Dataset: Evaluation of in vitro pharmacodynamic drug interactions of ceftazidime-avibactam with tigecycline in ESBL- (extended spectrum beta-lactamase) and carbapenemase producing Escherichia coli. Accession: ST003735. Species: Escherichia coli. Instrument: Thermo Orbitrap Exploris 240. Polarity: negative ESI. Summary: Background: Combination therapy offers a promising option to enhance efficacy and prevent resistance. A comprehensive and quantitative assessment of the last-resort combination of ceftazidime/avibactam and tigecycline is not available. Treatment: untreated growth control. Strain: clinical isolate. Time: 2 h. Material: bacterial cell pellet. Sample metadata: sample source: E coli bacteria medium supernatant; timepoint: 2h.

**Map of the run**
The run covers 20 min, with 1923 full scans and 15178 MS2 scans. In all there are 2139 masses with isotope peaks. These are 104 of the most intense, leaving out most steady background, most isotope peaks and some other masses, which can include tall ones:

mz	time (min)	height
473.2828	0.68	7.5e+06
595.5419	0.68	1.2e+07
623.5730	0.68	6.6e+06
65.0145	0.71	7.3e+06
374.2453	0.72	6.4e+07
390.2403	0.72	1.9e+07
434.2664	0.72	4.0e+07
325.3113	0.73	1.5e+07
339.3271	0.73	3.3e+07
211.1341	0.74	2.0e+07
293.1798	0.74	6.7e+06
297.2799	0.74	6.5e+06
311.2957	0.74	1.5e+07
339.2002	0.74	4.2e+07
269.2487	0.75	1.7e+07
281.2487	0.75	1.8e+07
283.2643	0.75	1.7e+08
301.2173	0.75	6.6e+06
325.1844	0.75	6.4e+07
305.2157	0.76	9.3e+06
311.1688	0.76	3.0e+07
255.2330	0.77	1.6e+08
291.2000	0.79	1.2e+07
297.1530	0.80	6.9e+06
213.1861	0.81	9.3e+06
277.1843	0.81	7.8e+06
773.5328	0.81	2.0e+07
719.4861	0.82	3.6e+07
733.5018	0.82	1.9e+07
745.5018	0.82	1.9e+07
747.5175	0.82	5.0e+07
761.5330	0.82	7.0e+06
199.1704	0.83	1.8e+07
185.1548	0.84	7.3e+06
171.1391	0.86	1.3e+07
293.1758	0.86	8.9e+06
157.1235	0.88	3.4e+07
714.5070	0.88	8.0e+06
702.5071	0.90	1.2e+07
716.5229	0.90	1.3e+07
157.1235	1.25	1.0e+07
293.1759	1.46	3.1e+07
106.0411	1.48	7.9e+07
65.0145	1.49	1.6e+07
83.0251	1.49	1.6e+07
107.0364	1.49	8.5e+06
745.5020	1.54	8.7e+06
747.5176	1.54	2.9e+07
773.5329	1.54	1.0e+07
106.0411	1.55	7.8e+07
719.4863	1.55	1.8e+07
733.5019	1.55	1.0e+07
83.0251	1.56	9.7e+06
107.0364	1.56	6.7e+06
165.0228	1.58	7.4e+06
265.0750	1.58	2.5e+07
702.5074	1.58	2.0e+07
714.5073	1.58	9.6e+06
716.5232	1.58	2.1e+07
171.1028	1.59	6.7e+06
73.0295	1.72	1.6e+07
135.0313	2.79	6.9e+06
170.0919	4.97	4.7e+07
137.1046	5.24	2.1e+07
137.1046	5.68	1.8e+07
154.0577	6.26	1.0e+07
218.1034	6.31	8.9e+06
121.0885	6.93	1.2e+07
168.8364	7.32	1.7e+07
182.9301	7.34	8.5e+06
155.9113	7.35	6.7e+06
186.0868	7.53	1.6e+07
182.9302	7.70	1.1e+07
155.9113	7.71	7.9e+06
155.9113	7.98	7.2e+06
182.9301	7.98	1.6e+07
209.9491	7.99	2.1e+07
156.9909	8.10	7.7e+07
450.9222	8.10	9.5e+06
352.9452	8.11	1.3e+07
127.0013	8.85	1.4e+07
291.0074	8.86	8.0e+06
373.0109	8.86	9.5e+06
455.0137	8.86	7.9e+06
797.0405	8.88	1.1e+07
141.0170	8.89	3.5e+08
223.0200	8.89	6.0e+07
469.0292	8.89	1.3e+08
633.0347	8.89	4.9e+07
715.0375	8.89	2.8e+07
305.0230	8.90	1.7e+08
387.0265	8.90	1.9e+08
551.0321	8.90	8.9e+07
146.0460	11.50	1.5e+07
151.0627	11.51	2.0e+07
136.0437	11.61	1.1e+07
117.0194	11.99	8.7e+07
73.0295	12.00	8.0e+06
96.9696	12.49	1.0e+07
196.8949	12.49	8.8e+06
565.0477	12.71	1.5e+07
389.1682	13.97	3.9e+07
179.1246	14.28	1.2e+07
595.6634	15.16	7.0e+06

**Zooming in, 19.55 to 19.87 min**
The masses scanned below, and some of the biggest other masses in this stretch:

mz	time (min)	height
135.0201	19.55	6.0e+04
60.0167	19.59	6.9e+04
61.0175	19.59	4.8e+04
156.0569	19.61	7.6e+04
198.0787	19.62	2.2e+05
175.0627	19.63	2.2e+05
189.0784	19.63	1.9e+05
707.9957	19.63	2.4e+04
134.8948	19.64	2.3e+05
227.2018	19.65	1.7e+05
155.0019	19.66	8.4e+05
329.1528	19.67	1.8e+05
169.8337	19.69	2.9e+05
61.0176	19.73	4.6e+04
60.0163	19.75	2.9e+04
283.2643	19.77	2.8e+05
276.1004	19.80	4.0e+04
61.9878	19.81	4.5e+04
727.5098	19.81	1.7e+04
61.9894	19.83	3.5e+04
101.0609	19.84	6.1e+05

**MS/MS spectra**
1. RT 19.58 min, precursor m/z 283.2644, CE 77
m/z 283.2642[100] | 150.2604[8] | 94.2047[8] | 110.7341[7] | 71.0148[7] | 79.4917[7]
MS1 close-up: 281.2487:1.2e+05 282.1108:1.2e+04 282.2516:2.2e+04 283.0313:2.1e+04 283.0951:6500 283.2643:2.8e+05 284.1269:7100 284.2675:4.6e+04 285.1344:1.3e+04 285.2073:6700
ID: Composition C18H35O2-; not identified further. A better scan would help confirm this.

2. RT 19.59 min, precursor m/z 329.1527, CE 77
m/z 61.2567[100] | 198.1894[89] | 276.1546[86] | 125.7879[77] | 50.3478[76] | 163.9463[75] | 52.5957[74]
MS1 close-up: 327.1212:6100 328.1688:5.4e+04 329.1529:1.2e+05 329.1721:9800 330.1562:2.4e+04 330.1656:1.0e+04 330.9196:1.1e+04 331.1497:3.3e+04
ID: Ion formula probably C17H26ClO4-. A better scan would help confirm this. Much of the strong signal is not assigned to this ion.

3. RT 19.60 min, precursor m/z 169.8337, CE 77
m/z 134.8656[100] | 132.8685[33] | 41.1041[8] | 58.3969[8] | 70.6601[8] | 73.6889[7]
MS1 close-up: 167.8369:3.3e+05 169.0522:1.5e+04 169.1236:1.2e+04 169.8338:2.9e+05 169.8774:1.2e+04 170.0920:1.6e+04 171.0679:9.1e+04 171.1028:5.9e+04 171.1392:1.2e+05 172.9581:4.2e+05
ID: Reads as inorganic or metal-containing ion. A better scan would help confirm this.

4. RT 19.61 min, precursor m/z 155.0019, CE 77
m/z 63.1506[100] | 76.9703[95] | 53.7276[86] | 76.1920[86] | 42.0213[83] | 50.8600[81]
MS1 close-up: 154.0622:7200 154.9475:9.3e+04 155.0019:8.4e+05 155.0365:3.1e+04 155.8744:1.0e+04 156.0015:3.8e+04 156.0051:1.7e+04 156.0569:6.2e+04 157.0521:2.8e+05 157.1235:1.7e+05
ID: Ion formula probably C3H7O5S-. A better scan would help confirm this.

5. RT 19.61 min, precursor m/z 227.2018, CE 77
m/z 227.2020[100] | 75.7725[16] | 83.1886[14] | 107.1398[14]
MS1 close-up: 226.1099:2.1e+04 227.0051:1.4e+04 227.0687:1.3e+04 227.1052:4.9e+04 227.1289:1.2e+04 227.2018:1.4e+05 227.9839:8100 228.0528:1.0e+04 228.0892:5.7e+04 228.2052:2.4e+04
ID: Composition C14H27O2-; not identified further. A better scan would help confirm this.

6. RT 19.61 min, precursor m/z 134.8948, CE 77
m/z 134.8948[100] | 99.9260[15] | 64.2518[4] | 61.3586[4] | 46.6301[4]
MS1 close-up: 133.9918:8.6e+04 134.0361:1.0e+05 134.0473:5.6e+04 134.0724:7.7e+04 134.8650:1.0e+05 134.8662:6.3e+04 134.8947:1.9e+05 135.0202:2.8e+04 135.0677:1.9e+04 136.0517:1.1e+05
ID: Reads as inorganic or metal-containing ion. A better scan would help confirm this. The spectrum may be mixed.

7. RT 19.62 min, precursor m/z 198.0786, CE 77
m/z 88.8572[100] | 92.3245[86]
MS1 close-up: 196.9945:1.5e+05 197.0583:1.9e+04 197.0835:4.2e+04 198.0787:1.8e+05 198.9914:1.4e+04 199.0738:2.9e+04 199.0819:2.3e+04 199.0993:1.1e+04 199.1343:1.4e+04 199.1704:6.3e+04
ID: Composition C10H8N5-; not identified further. A better scan would help confirm this. Much of the strong signal is not assigned to this ion.

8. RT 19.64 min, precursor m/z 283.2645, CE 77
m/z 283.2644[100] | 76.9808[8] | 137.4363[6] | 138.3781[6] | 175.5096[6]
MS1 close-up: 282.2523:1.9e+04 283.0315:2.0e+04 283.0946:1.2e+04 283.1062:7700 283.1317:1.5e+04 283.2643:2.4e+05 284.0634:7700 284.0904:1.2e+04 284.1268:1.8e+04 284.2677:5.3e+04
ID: Composition C18H35O2-; not identified further. A better scan would help confirm this.

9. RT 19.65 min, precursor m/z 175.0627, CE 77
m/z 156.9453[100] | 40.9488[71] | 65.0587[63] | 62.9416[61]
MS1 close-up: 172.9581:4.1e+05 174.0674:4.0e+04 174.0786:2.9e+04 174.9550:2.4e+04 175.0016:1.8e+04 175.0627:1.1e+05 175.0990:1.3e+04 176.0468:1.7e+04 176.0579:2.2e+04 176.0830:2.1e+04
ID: Ion formula probably C8H7N4O-. A better scan would help confirm this. Much of the strong signal is not assigned to this ion.

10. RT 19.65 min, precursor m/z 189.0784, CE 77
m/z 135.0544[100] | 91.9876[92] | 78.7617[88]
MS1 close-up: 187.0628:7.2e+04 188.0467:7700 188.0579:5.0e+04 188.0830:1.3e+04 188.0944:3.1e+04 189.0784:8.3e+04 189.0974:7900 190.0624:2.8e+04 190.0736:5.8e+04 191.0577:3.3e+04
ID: Ion formula probably C9H9N4O-. Another ion of the same compound would help confirm this. Much of the strong signal is not assigned to this ion.

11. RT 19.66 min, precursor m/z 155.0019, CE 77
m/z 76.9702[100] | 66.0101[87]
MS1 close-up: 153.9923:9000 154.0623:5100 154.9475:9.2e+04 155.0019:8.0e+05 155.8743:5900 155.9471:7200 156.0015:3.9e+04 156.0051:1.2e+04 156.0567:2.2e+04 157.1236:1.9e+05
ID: Ion formula probably C3H7O5S-. A better scan would help confirm this.
Ranked candidates for C3H8O5S [M-H]-: 7% methyl 2,2-dihydroxyethanesulfonate, COS(=O)(=O)CC(O)O; 3% 2-hydroxypropan-2-yl hydrogen sulfate, CC(C)(O)OS(=O)(=O)O; 3% LLQ, O=S(=O)(O)CC(O)CO; 87% something else
Peaks: 76.9702 CHO2S- loss of C2H6O3

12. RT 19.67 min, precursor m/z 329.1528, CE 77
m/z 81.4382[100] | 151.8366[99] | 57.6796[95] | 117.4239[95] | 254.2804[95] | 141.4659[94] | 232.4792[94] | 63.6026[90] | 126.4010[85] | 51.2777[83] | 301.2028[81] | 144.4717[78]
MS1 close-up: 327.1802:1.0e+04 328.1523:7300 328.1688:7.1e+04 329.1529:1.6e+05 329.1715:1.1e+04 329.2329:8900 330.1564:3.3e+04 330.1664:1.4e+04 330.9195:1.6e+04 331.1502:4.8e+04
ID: Ion formula probably C17H26ClO4-. A better scan would help confirm this. Much of the strong signal is not assigned to this ion.

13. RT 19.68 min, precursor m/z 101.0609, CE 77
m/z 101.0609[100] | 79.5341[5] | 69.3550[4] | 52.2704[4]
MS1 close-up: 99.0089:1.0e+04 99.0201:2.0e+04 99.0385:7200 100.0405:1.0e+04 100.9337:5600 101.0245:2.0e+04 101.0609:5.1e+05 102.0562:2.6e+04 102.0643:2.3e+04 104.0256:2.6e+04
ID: Composition C5H9O2-; not identified further. A better scan would help confirm this.

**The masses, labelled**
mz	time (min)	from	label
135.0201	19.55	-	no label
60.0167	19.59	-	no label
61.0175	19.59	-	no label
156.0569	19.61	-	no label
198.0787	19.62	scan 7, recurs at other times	probably C10H8N5- (the spectrum may be mixed) (perhaps background, or a peak's tail)
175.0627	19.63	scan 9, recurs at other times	tentatively C8H7N4O- (the spectrum may be mixed) (perhaps background, or a peak's tail)
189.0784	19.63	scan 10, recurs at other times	tentatively C9H9N4O- (the spectrum may be mixed) (perhaps background, or a peak's tail)
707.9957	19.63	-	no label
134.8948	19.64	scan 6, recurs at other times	probably an inorganic or metal-containing ion (perhaps background, or a peak's tail)
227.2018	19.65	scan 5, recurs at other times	probably C14H27O2- (perhaps background, or a peak's tail)
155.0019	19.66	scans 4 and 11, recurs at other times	tentatively C3H7O5S- (perhaps background, or a peak's tail)
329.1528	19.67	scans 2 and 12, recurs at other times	tentatively C17H26ClO4- (the spectrum may be mixed) (perhaps background, or a peak's tail)
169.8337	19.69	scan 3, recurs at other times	probably an inorganic or metal-containing ion (perhaps background, or a peak's tail)
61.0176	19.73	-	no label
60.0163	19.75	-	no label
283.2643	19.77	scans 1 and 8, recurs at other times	probably C18H35O2- (perhaps background, or a peak's tail)
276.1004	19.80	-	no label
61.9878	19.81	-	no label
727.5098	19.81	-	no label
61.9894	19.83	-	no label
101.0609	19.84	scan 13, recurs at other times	probably C5H9O2- (perhaps background, or a peak's tail)